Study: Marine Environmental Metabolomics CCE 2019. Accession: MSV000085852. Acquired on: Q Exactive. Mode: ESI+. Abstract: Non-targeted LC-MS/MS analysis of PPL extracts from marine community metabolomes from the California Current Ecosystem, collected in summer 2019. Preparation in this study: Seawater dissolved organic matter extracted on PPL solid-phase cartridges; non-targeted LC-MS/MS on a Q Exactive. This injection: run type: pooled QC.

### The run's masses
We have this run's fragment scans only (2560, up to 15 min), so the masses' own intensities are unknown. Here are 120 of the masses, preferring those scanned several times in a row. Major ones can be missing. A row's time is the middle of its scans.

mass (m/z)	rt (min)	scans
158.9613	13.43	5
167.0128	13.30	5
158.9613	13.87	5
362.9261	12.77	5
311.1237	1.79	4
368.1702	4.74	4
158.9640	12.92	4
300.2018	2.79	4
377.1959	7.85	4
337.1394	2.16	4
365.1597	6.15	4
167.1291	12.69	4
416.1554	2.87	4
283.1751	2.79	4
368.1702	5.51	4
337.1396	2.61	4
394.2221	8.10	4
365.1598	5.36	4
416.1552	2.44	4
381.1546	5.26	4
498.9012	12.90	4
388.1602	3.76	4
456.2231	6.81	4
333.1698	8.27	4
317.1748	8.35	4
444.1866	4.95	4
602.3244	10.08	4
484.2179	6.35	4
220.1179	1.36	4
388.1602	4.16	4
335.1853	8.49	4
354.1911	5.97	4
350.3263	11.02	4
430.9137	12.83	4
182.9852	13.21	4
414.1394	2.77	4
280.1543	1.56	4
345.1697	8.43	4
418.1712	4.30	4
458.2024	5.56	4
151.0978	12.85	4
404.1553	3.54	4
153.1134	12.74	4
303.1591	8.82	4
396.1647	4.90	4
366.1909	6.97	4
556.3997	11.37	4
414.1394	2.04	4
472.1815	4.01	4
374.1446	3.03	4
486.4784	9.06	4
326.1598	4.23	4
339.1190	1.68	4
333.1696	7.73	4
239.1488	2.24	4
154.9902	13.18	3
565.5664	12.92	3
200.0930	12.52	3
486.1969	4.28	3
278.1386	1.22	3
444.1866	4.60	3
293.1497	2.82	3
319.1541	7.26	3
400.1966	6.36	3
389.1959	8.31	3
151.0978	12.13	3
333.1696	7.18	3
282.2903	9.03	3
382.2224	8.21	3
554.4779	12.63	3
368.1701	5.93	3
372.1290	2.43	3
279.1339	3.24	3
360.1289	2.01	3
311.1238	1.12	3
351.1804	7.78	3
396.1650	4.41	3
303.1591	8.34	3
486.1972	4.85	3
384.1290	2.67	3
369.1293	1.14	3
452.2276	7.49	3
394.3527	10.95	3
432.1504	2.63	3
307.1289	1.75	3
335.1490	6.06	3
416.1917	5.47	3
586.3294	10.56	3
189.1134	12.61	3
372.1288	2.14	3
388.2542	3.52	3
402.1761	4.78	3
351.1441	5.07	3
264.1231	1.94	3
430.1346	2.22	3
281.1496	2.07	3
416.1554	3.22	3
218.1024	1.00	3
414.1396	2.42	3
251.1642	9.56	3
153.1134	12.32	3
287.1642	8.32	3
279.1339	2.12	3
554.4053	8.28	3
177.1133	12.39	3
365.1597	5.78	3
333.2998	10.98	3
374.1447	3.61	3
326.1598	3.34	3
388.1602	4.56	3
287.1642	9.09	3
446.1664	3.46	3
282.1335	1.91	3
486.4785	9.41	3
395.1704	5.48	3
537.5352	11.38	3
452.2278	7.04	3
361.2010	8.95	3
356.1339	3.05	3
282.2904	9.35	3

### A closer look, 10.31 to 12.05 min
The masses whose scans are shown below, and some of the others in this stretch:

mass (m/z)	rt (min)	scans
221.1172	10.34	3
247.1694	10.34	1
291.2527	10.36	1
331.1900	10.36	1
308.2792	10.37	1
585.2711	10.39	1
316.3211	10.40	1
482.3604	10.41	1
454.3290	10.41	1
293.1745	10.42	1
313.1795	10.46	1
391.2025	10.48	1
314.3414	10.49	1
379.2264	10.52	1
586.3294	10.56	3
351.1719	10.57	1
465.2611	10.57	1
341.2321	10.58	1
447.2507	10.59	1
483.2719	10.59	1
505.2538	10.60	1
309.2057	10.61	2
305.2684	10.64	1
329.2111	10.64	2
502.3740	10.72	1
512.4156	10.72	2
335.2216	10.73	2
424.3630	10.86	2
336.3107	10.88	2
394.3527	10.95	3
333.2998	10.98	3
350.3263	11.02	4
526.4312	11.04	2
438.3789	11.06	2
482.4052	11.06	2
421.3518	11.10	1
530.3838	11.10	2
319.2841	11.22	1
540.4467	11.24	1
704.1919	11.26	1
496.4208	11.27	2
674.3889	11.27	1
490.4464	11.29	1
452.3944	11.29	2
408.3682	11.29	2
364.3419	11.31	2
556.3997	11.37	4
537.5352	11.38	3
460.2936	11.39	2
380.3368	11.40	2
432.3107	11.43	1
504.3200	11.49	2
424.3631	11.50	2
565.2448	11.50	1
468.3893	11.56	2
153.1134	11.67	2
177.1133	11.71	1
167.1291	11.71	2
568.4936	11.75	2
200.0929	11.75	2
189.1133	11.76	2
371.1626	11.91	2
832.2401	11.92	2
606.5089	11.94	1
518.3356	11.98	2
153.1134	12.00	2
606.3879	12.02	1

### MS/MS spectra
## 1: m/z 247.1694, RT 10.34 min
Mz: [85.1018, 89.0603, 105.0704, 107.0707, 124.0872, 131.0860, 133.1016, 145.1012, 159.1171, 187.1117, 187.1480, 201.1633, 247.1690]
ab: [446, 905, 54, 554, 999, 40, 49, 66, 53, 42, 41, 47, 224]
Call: Composition C16H23O2+; not identified further.

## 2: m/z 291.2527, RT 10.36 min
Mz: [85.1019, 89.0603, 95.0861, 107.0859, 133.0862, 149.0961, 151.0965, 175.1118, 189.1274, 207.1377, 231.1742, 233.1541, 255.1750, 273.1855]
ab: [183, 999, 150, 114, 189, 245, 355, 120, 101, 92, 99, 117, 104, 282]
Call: Tentatively 2-[2-(2-decoxyethoxy)ethoxy]ethanol, CCCCCCCCCCOCCOCCOCCO or a related isomer (C16H34O4, [M+H]+).
Ranked candidates for C16H34O4 [M+H]+:
  2-[2-(2-decoxyethoxy)ethoxy]ethanol, CCCCCCCCCCOCCOCCOCCO: 0.41
  none of these: 0.59

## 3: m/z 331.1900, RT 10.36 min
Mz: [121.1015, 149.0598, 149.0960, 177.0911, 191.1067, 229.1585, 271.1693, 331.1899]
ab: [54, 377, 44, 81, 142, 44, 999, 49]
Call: Neutral losses: C2H4O2 to 271.1693. Ion C20H27O4+, likely [M+H]+ of C20H26O4; structure open.

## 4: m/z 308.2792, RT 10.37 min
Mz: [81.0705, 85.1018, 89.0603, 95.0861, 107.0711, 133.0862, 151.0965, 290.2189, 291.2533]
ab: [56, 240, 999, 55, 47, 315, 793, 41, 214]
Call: Appears at about the same time as scan 2, and together they fit one molecule, C16H34O4, as [M+H]+ there and [M+NH4]+ here. Neutral losses: NH3 to 291.2533. Tentatively 2-[2-(2-decoxyethoxy)ethoxy]ethanol, CCCCCCCCCCOCCOCCOCCO or a related isomer (C16H34O4, [M+NH4]+). Likely class: Organooxygen compounds.

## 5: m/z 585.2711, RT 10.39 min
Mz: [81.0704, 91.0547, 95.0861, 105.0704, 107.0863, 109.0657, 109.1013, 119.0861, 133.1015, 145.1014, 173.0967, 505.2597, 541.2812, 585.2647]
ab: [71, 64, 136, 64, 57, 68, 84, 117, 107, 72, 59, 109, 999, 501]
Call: By mass alone: 119.0861 C9H11+, 109.1013 C8H13+, 109.0657 C7H9O+, 95.0861 C7H11+, 81.0704 C6H9+. Formula candidates: C32H41O10+, score 0.24; C27H46NaO10S+, score 0.12; C33H37N4O6+, score 0.09.

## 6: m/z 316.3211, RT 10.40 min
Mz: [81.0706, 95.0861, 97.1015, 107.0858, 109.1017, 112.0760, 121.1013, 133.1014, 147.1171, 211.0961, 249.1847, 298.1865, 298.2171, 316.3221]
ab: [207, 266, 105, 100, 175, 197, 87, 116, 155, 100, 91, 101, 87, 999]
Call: Tentative composition C19H42NO2+. The call may need more than this one scan.

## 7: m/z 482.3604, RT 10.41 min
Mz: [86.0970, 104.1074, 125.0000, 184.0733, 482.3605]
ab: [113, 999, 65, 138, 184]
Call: Likely the lipid LPC O-16:0 (C24H52NO6P, [M+H]+).

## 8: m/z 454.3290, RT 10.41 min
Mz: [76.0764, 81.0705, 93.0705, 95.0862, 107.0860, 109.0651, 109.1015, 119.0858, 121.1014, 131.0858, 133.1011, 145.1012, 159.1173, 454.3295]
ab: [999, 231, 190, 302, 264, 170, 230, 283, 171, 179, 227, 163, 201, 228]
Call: By mass alone: 119.0858 C9H11+, 107.0860 C8H11+, 95.0862 C7H11+, 81.0705 C6H9+, 76.0764 C3H10NO+.

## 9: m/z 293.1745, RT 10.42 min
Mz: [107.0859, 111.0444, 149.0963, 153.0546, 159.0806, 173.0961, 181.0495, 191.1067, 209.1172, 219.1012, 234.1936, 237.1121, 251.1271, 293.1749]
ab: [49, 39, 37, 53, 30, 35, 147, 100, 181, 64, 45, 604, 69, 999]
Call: Neutral losses: C4H8 to 237.1121. Ion C17H25O4+, likely [M+H]+ of C17H24O4; structure open.

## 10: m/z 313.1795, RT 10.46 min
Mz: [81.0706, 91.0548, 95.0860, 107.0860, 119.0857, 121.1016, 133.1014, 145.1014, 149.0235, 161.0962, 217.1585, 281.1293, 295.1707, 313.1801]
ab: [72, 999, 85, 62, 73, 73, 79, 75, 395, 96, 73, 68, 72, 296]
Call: Composition C20H25O3+; not identified further. This scan alone may not settle the call.

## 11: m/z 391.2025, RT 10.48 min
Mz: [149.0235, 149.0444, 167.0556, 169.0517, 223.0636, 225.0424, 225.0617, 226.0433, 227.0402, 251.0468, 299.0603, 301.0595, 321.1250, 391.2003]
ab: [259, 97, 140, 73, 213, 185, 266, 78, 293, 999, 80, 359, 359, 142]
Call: Ion C22H32O4P+, likely [M+H]+ of C22H31O4P; structure open.

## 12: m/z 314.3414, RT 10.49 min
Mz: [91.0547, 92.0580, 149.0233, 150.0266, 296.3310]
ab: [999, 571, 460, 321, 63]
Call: Tentative composition C20H44NO+. This scan alone may not settle the call. Much of the strong signal is not assigned to this ion.

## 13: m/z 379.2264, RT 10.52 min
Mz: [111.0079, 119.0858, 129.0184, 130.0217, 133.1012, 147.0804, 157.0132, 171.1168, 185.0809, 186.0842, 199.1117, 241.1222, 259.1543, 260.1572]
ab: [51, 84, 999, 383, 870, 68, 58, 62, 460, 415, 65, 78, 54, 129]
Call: Tentative composition C25H31O3+. Much of the strong signal is not assigned to this ion.

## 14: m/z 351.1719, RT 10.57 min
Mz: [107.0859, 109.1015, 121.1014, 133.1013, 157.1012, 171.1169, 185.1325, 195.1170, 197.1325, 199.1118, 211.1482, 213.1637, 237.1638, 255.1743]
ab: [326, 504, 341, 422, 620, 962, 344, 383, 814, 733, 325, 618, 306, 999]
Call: By mass alone: 171.1169 C13H15+, 157.1012 C12H13+, 121.1014 C9H13+, 109.1015 C8H13+, 107.0859 C8H11+.

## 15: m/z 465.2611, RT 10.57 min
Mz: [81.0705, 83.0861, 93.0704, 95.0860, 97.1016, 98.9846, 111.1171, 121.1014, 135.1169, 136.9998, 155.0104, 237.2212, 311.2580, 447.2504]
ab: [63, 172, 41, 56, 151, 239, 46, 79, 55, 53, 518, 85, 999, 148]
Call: Tentative composition C22H42O8P+.

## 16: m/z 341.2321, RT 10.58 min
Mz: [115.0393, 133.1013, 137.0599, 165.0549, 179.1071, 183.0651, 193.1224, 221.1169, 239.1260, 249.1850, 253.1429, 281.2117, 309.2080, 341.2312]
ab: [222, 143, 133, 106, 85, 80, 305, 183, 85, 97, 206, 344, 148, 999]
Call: Neutral losses: CH4O to 309.2080, C2H4O2 to 281.2117. By mass alone: 115.0393 C5H7O3+. Formula candidates: C19H33O5+, score 0.59.

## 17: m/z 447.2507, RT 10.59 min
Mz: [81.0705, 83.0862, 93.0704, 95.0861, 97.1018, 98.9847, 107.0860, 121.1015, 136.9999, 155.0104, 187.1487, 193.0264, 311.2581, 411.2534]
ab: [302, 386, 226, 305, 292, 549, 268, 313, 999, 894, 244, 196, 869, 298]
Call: Tentative composition C22H40O7P+. Likely class: Glycerophospholipids.

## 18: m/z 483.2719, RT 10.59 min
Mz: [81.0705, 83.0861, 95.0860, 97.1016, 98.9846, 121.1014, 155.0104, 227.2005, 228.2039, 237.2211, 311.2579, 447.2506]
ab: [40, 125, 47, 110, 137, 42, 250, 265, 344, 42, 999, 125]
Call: Composition C22H44O9P+; not identified further.

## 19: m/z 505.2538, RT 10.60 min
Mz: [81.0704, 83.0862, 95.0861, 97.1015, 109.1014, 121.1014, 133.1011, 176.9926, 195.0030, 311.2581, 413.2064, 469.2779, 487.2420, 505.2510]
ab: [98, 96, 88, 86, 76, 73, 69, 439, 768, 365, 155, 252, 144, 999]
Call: Neutral losses: HCl to 469.2779. By mass alone: 109.1014 C8H13+, 97.1015 C7H13+, 95.0861 C7H11+, 83.0862 C6H11+, 81.0704 C6H9+.

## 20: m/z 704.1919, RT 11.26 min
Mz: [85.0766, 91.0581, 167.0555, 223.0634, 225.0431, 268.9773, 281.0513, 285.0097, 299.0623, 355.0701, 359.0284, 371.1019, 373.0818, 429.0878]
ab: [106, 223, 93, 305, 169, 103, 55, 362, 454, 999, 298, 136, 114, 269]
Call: Likely siloxane background ion.

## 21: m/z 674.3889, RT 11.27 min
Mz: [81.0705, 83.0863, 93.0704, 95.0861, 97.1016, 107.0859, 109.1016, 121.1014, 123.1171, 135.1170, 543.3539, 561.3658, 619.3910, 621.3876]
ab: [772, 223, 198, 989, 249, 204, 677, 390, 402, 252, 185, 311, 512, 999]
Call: By mass alone: 123.1171 C9H15+, 121.1014 C9H13+, 109.1016 C8H13+, 95.0861 C7H11+, 81.0705 C6H9+.

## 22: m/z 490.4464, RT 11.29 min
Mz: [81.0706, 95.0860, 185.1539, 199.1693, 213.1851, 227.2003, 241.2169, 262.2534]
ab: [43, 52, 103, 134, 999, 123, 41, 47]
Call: By mass alone: 95.0860 C7H11+. Formula candidates: C28H60NO5+, score 0.75. If right, neutral C28H56O5, [M+NH4]+.

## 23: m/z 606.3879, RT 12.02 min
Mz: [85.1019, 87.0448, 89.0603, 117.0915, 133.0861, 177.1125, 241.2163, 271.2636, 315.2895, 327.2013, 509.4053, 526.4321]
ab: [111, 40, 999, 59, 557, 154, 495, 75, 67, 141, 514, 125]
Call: Neutral losses: SO3 to 526.4321. Ion C27H60NO11S+, likely [M+NH4]+ of C27H56O11S; structure open. Likely class: Organic sulfuric acids and derivatives.
Ranked candidates for C27H56O11S [M+NH4]+:
  CCCCCCCCCCCCCOCCOCCOCCOCCOCCOCCOCCOS(=O)(=O)O: 0.47
  none of these: 0.53

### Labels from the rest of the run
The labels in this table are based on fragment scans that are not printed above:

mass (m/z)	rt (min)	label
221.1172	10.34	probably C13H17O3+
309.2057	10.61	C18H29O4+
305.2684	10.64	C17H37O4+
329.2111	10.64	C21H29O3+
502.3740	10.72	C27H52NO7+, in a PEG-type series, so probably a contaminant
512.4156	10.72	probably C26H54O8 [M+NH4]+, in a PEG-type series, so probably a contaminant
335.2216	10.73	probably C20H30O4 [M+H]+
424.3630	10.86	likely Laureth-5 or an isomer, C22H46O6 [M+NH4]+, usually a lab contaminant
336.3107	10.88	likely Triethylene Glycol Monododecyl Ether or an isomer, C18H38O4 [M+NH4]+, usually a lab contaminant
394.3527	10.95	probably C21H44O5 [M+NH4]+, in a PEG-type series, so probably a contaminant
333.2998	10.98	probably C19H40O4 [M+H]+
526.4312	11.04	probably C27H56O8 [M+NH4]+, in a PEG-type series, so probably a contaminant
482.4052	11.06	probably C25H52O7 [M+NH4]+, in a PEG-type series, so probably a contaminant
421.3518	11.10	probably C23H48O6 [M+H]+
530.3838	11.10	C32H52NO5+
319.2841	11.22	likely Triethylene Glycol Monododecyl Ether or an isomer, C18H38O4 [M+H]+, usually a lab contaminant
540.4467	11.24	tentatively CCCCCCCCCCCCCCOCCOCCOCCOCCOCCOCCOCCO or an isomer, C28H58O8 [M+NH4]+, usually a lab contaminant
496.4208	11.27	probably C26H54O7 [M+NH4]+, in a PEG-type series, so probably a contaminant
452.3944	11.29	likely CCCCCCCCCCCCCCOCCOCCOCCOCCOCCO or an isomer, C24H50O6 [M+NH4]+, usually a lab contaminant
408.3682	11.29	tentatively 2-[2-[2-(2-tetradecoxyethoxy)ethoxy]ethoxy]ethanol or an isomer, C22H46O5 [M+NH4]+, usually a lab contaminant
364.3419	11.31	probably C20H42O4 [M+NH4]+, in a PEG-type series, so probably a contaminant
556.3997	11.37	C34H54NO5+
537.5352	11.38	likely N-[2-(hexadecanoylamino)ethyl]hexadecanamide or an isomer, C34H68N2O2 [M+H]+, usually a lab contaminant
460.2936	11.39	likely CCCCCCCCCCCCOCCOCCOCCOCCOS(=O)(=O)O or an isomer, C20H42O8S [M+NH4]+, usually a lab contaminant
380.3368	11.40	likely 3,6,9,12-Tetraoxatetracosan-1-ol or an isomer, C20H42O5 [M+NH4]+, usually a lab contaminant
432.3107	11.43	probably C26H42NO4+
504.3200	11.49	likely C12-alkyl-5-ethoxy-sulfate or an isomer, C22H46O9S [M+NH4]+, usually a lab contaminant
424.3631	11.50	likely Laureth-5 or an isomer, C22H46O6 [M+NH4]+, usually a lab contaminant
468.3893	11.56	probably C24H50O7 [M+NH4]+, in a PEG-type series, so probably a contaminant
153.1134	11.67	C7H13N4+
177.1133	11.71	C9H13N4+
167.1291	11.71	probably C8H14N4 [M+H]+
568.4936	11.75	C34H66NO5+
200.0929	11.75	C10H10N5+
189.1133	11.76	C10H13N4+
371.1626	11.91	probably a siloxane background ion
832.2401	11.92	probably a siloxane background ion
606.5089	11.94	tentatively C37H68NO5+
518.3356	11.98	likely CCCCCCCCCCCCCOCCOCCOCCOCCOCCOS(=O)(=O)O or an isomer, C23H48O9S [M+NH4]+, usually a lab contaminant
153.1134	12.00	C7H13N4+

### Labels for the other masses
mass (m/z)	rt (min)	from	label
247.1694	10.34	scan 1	probably C16H23O2+
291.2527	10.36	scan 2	tentatively 2-[2-(2-decoxyethoxy)ethoxy]ethanol or an isomer, C16H34O4 [M+H]+, usually a lab contaminant
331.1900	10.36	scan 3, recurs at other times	probably C20H26O4 [M+H]+ (perhaps background, or a peak's tail)
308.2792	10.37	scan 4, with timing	probably [M+NH4]+ of the molecule that gives 291.2527 (tentatively 2-[2-(2-decoxyethoxy)ethoxy]ethanol or an isomer), usually a lab contaminant
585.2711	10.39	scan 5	not assigned
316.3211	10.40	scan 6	tentatively C19H42NO2+
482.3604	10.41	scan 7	likely LPC O-16:0, C24H52NO6P [M+H]+
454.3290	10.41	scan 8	not assigned
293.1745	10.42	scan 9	probably C17H24O4 [M+H]+
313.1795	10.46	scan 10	probably C20H25O3+
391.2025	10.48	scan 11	probably C22H31O4P [M+H]+
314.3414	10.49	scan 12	tentatively C20H44NO+ (the spectrum may be mixed)
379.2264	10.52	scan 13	tentatively C25H31O3+ (the spectrum may be mixed)
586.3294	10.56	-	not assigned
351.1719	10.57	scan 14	not assigned
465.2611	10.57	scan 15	tentatively C22H42O8P+
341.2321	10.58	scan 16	not assigned
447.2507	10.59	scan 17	tentatively C22H40O7P+
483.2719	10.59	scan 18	probably C22H44O9P+
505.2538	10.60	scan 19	not assigned
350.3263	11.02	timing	probably [M+NH4]+ of the molecule that gives 333.2998 (C19H40O4)
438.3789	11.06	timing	probably [M+NH4]+ of the molecule that gives 421.3518 (C23H48O6)
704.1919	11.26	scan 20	probably a siloxane background ion
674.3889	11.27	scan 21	not assigned
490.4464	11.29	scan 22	not assigned
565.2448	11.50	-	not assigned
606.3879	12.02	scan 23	probably C27H56O11S [M+NH4]+

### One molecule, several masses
- At 10.36 min, 2 masses probably come from one molecule, tentatively 2-[2-(2-decoxyethoxy)ethoxy]ethanol or an isomer (C16H34O4), usually a lab contaminant: 291.2527 [M+H]+ and 308.2792 [M+NH4]+.
- At 10.98 min, 2 masses probably come from one molecule, C19H40O4: 333.2998 [M+H]+ and 350.3263 [M+NH4]+.
- At 11.10 min, 2 masses probably come from one molecule, C23H48O6: 421.3518 [M+H]+ and 438.3789 [M+NH4]+.